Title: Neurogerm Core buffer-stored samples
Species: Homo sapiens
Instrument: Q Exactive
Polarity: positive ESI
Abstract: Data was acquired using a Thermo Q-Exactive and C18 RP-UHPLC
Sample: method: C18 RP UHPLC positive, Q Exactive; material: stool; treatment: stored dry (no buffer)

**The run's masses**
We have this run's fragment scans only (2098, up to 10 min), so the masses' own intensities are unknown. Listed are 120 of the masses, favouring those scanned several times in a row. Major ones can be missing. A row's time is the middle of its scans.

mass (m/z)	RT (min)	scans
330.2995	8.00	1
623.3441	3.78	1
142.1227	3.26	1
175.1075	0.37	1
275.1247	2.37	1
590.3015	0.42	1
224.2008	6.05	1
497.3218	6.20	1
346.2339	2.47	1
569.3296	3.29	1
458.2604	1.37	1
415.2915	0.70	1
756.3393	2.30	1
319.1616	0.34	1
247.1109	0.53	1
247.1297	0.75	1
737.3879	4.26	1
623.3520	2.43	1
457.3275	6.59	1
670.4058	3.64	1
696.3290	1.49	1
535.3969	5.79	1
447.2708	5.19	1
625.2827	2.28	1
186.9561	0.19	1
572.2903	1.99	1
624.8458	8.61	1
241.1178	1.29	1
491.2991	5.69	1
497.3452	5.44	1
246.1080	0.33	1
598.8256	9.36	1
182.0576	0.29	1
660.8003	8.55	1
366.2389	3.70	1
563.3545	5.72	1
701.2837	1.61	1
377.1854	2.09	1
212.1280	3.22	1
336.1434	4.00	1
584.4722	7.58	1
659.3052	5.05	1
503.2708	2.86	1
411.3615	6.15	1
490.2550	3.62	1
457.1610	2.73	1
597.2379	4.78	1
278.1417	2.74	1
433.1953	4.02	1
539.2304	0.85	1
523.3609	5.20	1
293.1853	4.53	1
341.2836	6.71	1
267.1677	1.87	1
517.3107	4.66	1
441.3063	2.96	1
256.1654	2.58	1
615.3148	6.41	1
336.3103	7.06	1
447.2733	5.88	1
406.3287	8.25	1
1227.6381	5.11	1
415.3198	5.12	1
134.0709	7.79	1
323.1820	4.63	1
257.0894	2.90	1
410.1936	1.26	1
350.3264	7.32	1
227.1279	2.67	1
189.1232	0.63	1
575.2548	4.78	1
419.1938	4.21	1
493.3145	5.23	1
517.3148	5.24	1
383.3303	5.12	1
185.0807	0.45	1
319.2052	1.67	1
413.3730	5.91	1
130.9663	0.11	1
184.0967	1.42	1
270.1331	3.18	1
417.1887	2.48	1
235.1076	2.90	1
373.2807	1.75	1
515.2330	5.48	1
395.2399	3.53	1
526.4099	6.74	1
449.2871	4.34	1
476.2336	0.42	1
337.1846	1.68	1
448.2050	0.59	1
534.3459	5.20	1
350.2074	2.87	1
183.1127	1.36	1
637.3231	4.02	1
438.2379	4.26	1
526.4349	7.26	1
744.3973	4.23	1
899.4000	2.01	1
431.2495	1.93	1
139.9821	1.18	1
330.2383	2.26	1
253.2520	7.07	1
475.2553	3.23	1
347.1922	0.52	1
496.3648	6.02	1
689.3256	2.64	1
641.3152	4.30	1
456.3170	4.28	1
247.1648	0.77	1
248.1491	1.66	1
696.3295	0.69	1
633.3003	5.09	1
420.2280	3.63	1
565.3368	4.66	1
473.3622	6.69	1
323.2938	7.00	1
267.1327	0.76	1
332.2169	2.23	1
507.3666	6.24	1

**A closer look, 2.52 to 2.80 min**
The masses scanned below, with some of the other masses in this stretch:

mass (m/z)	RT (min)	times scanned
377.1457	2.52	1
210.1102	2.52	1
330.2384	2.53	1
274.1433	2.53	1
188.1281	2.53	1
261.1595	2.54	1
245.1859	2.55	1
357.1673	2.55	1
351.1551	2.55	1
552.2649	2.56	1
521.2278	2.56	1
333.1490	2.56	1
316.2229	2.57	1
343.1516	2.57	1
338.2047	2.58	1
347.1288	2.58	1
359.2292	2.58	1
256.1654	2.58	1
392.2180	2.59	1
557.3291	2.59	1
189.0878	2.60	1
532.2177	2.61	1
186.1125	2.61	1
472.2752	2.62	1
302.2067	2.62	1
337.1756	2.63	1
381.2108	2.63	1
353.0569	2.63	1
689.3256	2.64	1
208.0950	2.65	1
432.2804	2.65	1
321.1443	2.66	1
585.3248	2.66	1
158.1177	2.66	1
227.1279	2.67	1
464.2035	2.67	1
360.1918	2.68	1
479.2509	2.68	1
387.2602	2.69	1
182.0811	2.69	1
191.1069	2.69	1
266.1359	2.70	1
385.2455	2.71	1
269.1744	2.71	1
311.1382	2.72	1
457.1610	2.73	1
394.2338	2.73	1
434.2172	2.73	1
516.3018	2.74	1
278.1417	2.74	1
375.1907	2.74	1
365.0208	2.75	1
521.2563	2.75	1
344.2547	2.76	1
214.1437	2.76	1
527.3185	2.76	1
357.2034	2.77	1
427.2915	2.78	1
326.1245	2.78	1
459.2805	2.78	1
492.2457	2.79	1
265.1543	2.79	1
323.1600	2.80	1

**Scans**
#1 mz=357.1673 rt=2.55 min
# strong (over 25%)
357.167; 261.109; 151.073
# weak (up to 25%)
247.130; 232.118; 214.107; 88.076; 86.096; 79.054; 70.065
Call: Low-mass fragments fit 88.076 C4H10NO+, 86.096 C5H12N+, 79.054 C6H7+, 70.065 C4H8N+.

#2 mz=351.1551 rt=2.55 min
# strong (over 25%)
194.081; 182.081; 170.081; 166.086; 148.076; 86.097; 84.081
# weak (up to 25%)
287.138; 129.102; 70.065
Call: Formula candidates: C17H23N2O6+, score 0.29. Neutral losses: CH2O2 + H2O to 287.138, C8H13NO5 to 148.076. Low-mass fragments fit 86.097 C5H12N+, 84.081 C5H10N+, 70.065 C4H8N+.

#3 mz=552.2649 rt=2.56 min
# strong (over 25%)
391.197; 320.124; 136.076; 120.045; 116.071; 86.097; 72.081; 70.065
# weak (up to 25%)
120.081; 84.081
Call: Low-mass fragments fit 136.076 C8H10NO+, 120.081 C8H10N+, 116.071 C5H10NO2+, 86.097 C5H12N+, 84.081 C5H10N+, 72.081 C4H10N+, 70.065 C4H8N+.

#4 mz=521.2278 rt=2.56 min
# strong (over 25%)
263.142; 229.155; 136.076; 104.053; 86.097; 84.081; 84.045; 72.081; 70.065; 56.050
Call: Low-mass fragments fit 136.076 C8H10NO+, 86.097 C5H12N+, 84.081 C5H10N+, 84.045 C4H6NO+, 72.081 C4H10N+, 70.065 C4H8N+, 56.050 C3H6N+.

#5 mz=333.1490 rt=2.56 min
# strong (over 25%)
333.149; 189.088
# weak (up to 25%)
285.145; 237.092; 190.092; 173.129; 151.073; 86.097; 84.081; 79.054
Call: Low-mass fragments fit 86.097 C5H12N+, 79.054 C6H7+.

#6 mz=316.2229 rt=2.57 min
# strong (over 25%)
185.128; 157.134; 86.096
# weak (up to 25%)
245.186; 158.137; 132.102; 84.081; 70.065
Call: Likely formula C15H29N3O4 ([M+H]+, ion C15H30N3O4+).
Peaks: 86.096 C5H12N+; 132.102 C6H14NO2+ (loss of C9H16N2O2); 157.134 C8H17N2O+ (loss of C7H13NO3); 185.128 C9H17N2O2+ (loss of C6H13NO2)
Candidates for C15H29N3O4 [M+H]+, with the chance of each: Ala-Ile-Ile, CCC(C)C(NC(=O)C(NC(=O)C(C)N)C(C)CC)C(=O)O, p=0.08; Ala-Ile-Leu, CCC(C)C(NC(=O)C(C)N)C(=O)NC(CC(C)C)C(=O)O, p=0.06; Ala-Leu-Ile, CCC(C)C(NC(=O)C(CC(C)C)NC(=O)C(C)N)C(=O)O, p=0.05; Ala-Leu-Leu, CC(C)CC(NC(=O)C(CC(C)C)NC(=O)C(C)N)C(=O)O, p=0.03; something else, p=0.78

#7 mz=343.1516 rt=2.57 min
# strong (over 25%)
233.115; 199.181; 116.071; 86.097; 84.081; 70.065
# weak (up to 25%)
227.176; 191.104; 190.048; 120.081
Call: Low-mass fragments fit 120.081 C8H10N+, 116.071 C5H10NO2+, 86.097 C5H12N+, 84.081 C5H10N+, 70.065 C4H8N+.

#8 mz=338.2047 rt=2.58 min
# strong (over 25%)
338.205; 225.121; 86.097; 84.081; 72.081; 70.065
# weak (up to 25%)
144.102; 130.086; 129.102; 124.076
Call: Appears at about the same time as scan 6, and the two masses fit one molecule, C15H29N3O4, as [M+H]+ there and [M+Na]+ here. So this ion is probably C15H29N3NaO4+.
Peaks: 70.065 C4H8N+; 72.081 C4H10N+; 84.081 C5H10N+; 86.097 C5H12N+; 124.076 C7H10NO+; 129.102 C6H13N2O+; 130.086 C6H12NO2+; 144.102 C7H14NO2+ (loss of C8H15N2NaO2); 225.121 C9H18N2NaO3+ (loss of C6H11NO); 338.205 precursor

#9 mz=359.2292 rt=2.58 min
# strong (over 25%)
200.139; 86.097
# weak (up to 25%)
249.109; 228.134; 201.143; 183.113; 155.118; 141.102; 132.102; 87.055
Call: Tentatively Asn-Leu-Ile, CCC(C)C(NC(=O)C(CC(C)C)NC(=O)C(N)CC(N)=O)C(=O)O or a related isomer (C16H30N4O5, [M+H]+). Class: Polypeptides.
Peaks: 86.097 C5H12N+; 87.055 C3H7N2O+; 132.102 C6H14NO2+; 141.102 C7H13N2O+; 155.118 C8H15N2O+; 183.113 C9H15N2O2+ (loss of C7H16N2O3); 200.139 C9H18N3O2+ (loss of C7H13NO3); 228.134 C10H18N3O3+ (loss of C6H13NO2)

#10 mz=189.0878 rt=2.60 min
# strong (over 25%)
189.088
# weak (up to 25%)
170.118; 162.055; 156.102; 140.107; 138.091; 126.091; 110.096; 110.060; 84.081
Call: Best ion formula, uncertain: C7H13N2O4+. The call may need more than this one scan.

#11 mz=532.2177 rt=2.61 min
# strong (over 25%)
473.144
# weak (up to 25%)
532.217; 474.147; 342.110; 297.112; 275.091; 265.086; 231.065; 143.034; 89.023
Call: Formula candidates: C27H34NO10+, score 0.52; C28H38NO5S2+, score 0.08. The first would be C27H30O10 as [M+NH4]+. Under C27H34NO10+: peaks explained: 473.144 C24H25O10+, 297.112 C18H17O4+, 275.091 C15H15O5+, 265.086 C17H13O3+, 231.065 C13H11O4+, 143.034 C6H7O4+, 89.023 C3H5O3+. Neutral losses: C3H9N to 473.144.

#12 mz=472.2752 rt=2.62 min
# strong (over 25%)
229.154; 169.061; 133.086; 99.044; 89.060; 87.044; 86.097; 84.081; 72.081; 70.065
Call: Composition C20H42NO11+; not identified further. A better scan would help confirm this.
Peaks: 87.044 C4H7O2+; 89.060 C4H9O2+; 99.044 C5H7O2+; 133.086 C6H13O3+

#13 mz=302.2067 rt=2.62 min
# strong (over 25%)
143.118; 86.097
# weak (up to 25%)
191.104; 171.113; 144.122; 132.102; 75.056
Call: Likely formula C14H27N3O4 ([M+H]+, ion C14H28N3O4+).
Peaks: 75.056 C2H7N2O+; 86.097 C5H12N+; 132.102 C6H14NO2+ (loss of C8H14N2O2); 143.118 C7H15N2O+ (loss of C7H13NO3); 171.113 C8H15N2O2+ (loss of C6H13NO2)
Candidates for C14H27N3O4 [M+H]+, with the chance of each: Gly-Ile-Ile, CCC(C)C(NC(=O)C(NC(=O)CN)C(C)CC)C(=O)O, p=0.17; Gly-Leu-Ile, CCC(C)C(NC(=O)C(CC(C)C)NC(=O)CN)C(=O)O, p=0.05; Gly-Ile-Leu, CCC(C)C(NC(=O)CN)C(=O)NC(CC(C)C)C(=O)O, p=0.04; something else, p=0.74

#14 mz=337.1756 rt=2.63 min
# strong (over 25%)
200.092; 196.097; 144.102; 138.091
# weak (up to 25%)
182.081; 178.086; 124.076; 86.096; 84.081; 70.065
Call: Formula candidates: C17H25N2O5+, score 0.50. Low-mass fragments fit 86.096 C5H12N+, 84.081 C5H10N+, 70.065 C4H8N+.

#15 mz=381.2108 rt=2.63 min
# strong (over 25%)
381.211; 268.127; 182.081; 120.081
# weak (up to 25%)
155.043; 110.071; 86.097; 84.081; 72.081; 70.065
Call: Comes out with scan 9, and the two masses fit one molecule, C16H30N4O5, as [M+H]+ there and [M+Na]+ here. That would make the ion C16H30N4NaO5+.
Peaks: 70.065 C4H8N+; 72.081 C4H10N+; 84.081 C5H10N+; 86.097 C5H12N+; 110.071 C5H8N3+; 120.081 C8H10N+; 155.043 C4H8N2NaO3+; 182.081 C9H12NO3+ (loss of C7H18N3NaO2); 268.127 C10H19N3NaO4+ (loss of C6H11NO); 381.211 precursor

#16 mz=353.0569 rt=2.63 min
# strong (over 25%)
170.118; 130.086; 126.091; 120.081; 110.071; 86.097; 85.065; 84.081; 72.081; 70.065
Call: Formula candidates: C9H13N4O11+, score 0.31. Low-mass fragments fit 130.086 C6H12NO2+, 120.081 C8H10N+, 86.097 C5H12N+, 84.081 C5H10N+, 72.081 C4H10N+, 70.065 C4H8N+.

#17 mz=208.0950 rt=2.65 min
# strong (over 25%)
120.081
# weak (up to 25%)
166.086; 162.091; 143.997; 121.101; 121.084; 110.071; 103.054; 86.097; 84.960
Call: [M+H]+ of C11H13NO3, probably N-acetylphenylalanine, CC(=O)NC(Cc1ccccc1)C(=O)O. Class: Carboxylic acids and derivatives.
Peaks: 120.081 C8H10N+ phenylalanine immonium; 162.091 C10H12NO+ (loss of CH2O2); 166.086 C9H12NO2+ (loss of C2H2O)
Candidates for C11H13NO3 [M+H]+, with the chance of each: N-acetylphenylalanine, CC(=O)NC(Cc1ccccc1)C(=O)O, p=0.90; something else, p=0.10

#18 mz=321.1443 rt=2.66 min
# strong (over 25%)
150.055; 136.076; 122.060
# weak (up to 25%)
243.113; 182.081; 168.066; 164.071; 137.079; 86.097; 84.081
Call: Likely formula C16H20N2O5 ([M+H]+, ion C16H21N2O5+). Class: Carboxylic acids and derivatives. A better scan would help confirm this.
Peaks: 122.060 C7H8NO+ (loss of C9H13NO4); 136.076 C8H10NO+ (loss of C8H11NO4); 150.055 C8H8NO2+ (loss of C8H13NO3); 164.071 C9H10NO2+ (loss of C7H11NO3); 168.066 C8H10NO3+ (loss of C8H11NO2); 182.081 C9H12NO3+ (loss of C7H9NO2); 243.113 C14H15N2O2+ (loss of C2H6O3)
Candidates for C16H20N2O5 [M+H]+, with the chance of each: CC(=O)NC(Cc1ccc(O)cc1)C(=O)N1CCCC1C(=O)O (in silico), p=0.05; O=C(O)C(Cc1ccccc1)NCC(=O)N1CCCC1C(=O)O (in silico), p=0.05; Z-ala-pro-oh, CC(NC(=O)OCc1ccccc1)C(=O)N1CCCC1C(=O)O, p=0.03; something else, p=0.87

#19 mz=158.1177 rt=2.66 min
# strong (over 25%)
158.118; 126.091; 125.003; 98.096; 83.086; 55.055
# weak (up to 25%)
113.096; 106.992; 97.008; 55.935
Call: Likely formula C8H15NO2 ([M+H]+, ion C8H16NO2+).
Peaks: 55.055 C4H7+ (loss of C4H9NO2); 83.086 C6H11+ (loss of C2H5NO2); 98.096 C6H12N+ (loss of C2H4O2); 113.096 C7H13O+ (loss of CH3NO); 126.091 C7H12NO+ (loss of CH4O); 158.118 precursor

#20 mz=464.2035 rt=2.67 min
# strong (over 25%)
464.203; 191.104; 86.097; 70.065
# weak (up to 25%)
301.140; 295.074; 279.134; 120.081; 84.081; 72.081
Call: Low-mass fragments fit 120.081 C8H10N+, 86.097 C5H12N+, 84.081 C5H10N+, 72.081 C4H10N+, 70.065 C4H8N+.

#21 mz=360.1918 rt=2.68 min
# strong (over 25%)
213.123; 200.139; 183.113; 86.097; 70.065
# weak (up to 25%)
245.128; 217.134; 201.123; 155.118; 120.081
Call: Tentatively Phe-Pro-Pro, NC(Cc1ccccc1)C(=O)N1CCCC1C(=O)N1CCCC1C(=O)O or a related isomer (C19H25N3O4, [M+H]+). Class: Polypeptides.
Peaks: 70.065 C4H8N+; 86.097 C5H12N+; 120.081 C8H10N+; 155.118 C8H15N2O+; 183.113 C9H15N2O2+ (loss of C10H11NO2); 200.139 C9H18N3O2+ (loss of C10H8O2); 201.123 C9H17N2O3+ (loss of C10H9NO); 213.123 C10H17N2O3+ (loss of C9H9NO); 217.134 C13H17N2O+ (loss of C6H9NO3); 245.128 C14H17N2O2+ (loss of C5H9NO2)

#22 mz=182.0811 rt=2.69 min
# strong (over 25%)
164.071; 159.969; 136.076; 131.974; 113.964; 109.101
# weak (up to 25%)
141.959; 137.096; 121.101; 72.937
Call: Likely formula C9H11NO3 ([M+H]+, ion C9H12NO3+). Some main peaks are unassigned, so the spectrum may be mixed.

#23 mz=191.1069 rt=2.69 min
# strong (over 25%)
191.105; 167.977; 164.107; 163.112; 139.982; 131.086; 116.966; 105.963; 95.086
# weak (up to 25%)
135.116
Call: Neutral losses: CO to 163.112, C2H4O2 to 131.086. Low-mass fragments fit 163.112 C11H15O+, 135.116 C10H15+, 131.086 C10H11+, 95.086 C7H11+.

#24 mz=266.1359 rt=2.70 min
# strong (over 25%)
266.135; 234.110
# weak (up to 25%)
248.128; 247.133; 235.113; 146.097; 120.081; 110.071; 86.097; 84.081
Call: Formula candidates: C12H21NNaO4+, score 0.09. Neutral losses: CH4O to 234.110. Low-mass fragments fit 86.097 C5H12N+, 84.081 C5H10N+.

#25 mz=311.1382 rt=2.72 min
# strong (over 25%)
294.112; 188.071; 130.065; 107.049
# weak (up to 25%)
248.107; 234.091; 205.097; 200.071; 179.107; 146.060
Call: Tentatively O=C(O)C(Cc1c[nH]c2ccccc12)NCc1ccc(O)cc1 or a related isomer (C18H18N2O3, [M+H]+).
Peaks: 107.049 C7H7O+; 130.065 C9H8N+ (loss of C9H11NO3); 146.060 C9H8NO+ (loss of C9H11NO2); 179.107 C11H15O2+ (loss of C7H4N2O); 188.071 C11H10NO2+ (loss of C7H9NO); 200.071 C12H10NO2+ (loss of C6H9NO); 205.097 C11H13N2O2+ (loss of C7H6O); 234.091 C16H12NO+ (loss of C2H7NO2); 248.107 C17H14NO+ (loss of CH5NO2); 294.112 C18H16NO3+ (loss of NH3)
Candidates for C18H18N2O3 [M+H]+, with the chance of each: O=C(O)C(Cc1c[nH]c2ccccc12)NCc1ccc(O)cc1, p=0.31; something else, p=0.69

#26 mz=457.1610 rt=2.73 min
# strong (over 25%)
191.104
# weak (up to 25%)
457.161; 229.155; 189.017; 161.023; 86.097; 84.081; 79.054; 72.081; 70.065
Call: Low-mass fragments fit 86.097 C5H12N+, 84.081 C5H10N+, 79.054 C6H7+, 72.081 C4H10N+, 70.065 C4H8N+.

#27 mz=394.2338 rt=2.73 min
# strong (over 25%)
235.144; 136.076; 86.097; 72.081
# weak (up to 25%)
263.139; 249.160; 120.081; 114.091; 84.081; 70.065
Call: Likely formula C20H31N3O5 ([M+H]+, ion C20H32N3O5+).
Peaks: 70.065 C4H8N+; 72.081 C4H10N+; 84.081 C5H10N+; 86.097 C5H12N+; 114.091 C6H12NO+; 120.081 C8H10N+; 136.076 C8H10NO+; 235.144 C13H19N2O2+ (loss of C7H13NO3); 249.160 C14H21N2O2+ (loss of C6H11NO3); 263.139 C14H19N2O3+ (loss of C6H13NO2)
Candidates for C20H31N3O5 [M+H]+, with the chance of each: Tyr-Val-Leu, CC(C)CC(NC(=O)C(NC(=O)C(N)Cc1ccc(O)cc1)C(C)C)C(=O)O, p=0.07; Val-Tyr-Ile, CCC(C)C(NC(=O)C(Cc1ccc(O)cc1)NC(=O)C(N)C(C)C)C(=O)O, p=0.03; something else, p=0.90

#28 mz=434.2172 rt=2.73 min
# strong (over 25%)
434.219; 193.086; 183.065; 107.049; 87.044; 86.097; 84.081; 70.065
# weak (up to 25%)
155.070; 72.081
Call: Best ion formula, uncertain: C23H32NO7+.
Peaks: 70.065 C4H8N+; 72.081 C4H10N+; 84.081 C5H10N+; 86.097 C5H12N+; 87.044 C4H7O2+; 107.049 C7H7O+; 155.070 C8H11O3+; 183.065 C9H11O4+; 193.086 C11H13O3+; 434.219 precursor

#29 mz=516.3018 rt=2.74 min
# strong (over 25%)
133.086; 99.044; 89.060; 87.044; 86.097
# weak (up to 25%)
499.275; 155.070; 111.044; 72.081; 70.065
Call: Best ion formula, uncertain: C22H46NO12+.
Peaks: 87.044 C4H7O2+; 89.060 C4H9O2+; 99.044 C5H7O2+; 111.044 C6H7O2+; 133.086 C6H13O3+; 155.070 C8H11O3+; 499.275 C22H43O12+ (loss of NH3)

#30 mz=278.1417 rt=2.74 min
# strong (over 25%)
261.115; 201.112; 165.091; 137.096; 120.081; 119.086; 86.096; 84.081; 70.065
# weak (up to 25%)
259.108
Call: Best ion formula, uncertain: C12H24NO4S+.
Peaks: 70.065 C4H8N+; 84.081 C5H10N+ (loss of C7H14O4S); 86.096 C5H12N+ (loss of C7H12O4S); 119.086 C9H11+; 120.081 C8H10N+; 137.096 C9H13O+; 165.091 C10H13O2+; 201.112 C10H17O4+ (loss of C2H7NS); 261.115 C12H21O4S+ (loss of NH3)

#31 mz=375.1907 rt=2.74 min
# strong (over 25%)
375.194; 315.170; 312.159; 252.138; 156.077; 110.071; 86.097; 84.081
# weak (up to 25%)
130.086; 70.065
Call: Likely formula C20H26N2O5 ([M+H]+, ion C20H27N2O5+). A better scan would help confirm this.
Peaks: 70.065 C4H8N+; 84.081 C5H10N+; 86.097 C5H12N+; 130.086 C6H12NO2+; 252.138 C17H18NO+ (loss of C3H9NO4); 312.159 C19H22NO3+ (loss of CH5NO2); 315.170 C18H23N2O3+ (loss of C2H4O2); 375.194 precursor

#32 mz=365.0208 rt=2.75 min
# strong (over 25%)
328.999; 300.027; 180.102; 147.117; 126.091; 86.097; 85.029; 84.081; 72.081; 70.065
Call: Neutral losses: 2 H2O to 328.999. Low-mass fragments fit 147.117 C11H15+, 126.091 C7H12NO+, 86.097 C5H12N+, 85.029 C4H5O2+, 84.081 C5H10N+, 72.081 C4H10N+, 70.065 C4H8N+.

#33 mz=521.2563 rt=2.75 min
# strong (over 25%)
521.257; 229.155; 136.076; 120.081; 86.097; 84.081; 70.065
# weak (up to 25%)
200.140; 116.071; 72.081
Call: Low-mass fragments fit 120.081 C8H10N+, 116.071 C5H10NO2+, 86.097 C5H12N+, 84.081 C5H10N+, 72.081 C4H10N+, 70.065 C4H8N+.

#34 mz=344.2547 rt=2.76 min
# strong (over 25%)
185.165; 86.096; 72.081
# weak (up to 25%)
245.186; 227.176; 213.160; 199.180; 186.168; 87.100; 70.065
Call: Likely formula C17H33N3O4 ([M+H]+, ion C17H34N3O4+). Class: Polypeptides.
Peaks: 72.081 C4H10N+; 86.096 C5H12N+; 185.165 C10H21N2O+ (loss of C7H13NO3); 199.180 C11H23N2O+ (loss of C6H11NO3); 213.160 C11H21N2O2+ (loss of C6H13NO2); 245.186 C12H25N2O3+ (loss of C5H9NO)
Candidates for C17H33N3O4 [M+H]+, with the chance of each: Val-Ile-Ile, CCC(C)C(NC(=O)C(NC(=O)C(N)C(C)C)C(C)CC)C(=O)O, p=0.06; Val-Ile-Leu, CCC(C)C(NC(=O)C(N)C(C)C)C(=O)NC(CC(C)C)C(=O)O, p=0.04; Val-Leu-Ile, CCC(C)C(NC(=O)C(CC(C)C)NC(=O)C(N)C(C)C)C(=O)O, p=0.03; something else, p=0.87

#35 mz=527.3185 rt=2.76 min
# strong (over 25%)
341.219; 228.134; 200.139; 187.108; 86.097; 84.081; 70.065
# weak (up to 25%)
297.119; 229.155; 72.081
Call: Likely formula C24H42N6O7 ([M+H]+, ion C24H43N6O7+).
Peaks: 70.065 C4H8N+; 72.081 C4H10N+; 84.081 C5H10N+; 86.097 C5H12N+; 187.108 C8H15N2O3+; 200.139 C9H18N3O2+; 228.134 C10H18N3O3+; 229.155 C11H21N2O3+; 297.119 C12H17N4O5+; 341.219 C16H29N4O4+ (loss of C8H14N2O3)

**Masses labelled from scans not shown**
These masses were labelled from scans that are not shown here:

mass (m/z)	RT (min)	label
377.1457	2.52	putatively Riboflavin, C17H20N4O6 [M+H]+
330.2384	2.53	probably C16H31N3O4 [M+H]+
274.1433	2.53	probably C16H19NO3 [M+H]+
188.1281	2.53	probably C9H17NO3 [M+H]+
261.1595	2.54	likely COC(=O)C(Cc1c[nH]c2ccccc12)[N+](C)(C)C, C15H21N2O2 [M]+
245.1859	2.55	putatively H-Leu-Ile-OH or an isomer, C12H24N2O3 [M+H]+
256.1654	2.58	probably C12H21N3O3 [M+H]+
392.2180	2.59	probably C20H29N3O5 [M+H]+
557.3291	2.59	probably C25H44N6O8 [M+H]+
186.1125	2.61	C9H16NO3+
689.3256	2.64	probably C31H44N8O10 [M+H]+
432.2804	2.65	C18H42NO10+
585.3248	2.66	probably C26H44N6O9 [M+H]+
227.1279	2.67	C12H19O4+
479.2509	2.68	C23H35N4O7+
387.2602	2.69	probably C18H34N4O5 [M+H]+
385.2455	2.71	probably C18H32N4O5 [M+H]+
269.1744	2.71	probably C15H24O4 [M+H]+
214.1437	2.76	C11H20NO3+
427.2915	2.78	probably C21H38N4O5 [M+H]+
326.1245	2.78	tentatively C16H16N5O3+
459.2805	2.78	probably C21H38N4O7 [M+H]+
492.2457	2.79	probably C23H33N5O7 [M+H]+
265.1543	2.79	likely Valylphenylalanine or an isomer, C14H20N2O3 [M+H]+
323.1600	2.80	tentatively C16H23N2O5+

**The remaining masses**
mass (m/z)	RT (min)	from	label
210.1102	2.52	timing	probably [M+Na]+ of the molecule that gives 188.1281 (C9H17NO3)
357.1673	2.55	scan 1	unlabelled
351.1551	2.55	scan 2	unlabelled
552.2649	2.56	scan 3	unlabelled
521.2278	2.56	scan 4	unlabelled
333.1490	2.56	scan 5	unlabelled
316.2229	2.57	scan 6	probably C15H29N3O4 [M+H]+
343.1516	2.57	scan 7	unlabelled
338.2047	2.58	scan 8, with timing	probably [M+Na]+ of the molecule that gives 316.2229 (C15H29N3O4)
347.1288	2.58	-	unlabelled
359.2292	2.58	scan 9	tentatively Asn-Leu-Ile or an isomer, C16H30N4O5 [M+H]+
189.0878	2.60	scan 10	tentatively C7H13N2O4+
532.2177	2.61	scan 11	unlabelled
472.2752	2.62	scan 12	probably C20H42NO11+
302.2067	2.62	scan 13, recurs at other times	probably C14H27N3O4 [M+H]+ (perhaps background, or a peak's tail)
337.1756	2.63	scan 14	unlabelled
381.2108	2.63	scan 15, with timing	probably [M+Na]+ of the molecule that gives 359.2292 (tentatively Asn-Leu-Ile or an isomer)
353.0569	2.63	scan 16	unlabelled
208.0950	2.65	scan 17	likely N-acetylphenylalanine, C11H13NO3 [M+H]+
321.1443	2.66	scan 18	probably C16H20N2O5 [M+H]+
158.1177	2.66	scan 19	probably C8H15NO2 [M+H]+
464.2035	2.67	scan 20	unlabelled
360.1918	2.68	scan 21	tentatively Phe-Pro-Pro or an isomer, C19H25N3O4 [M+H]+
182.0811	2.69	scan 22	probably C9H11NO3 [M+H]+ (the spectrum may be mixed)
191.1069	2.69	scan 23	unlabelled
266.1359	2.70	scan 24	unlabelled
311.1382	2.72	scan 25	tentatively O=C(O)C(Cc1c[nH]c2ccccc12)NCc1ccc(O)cc1 or an isomer, C18H18N2O3 [M+H]+
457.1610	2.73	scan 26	unlabelled
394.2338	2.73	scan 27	probably C20H31N3O5 [M+H]+
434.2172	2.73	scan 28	tentatively C23H32NO7+
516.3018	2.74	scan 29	tentatively C22H46NO12+
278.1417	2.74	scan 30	tentatively C12H24NO4S+
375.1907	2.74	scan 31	probably C20H26N2O5 [M+H]+
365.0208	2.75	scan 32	unlabelled
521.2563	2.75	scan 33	unlabelled
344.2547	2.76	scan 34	probably C17H33N3O4 [M+H]+
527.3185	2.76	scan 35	probably C24H42N6O7 [M+H]+
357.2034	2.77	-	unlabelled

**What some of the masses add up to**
- At 2.53 min, 2 masses probably come from one molecule, C9H17NO3: 188.1281 [M+H]+ and 210.1102 [M+Na]+.
- At 2.57 min, 2 masses probably come from one molecule, C15H29N3O4: 316.2229 [M+H]+ and 338.2047 [M+Na]+.
- At 2.58 min, 2 masses probably come from one molecule, tentatively Asn-Leu-Ile or an isomer (C16H30N4O5): 359.2292 [M+H]+ and 381.2108 [M+Na]+.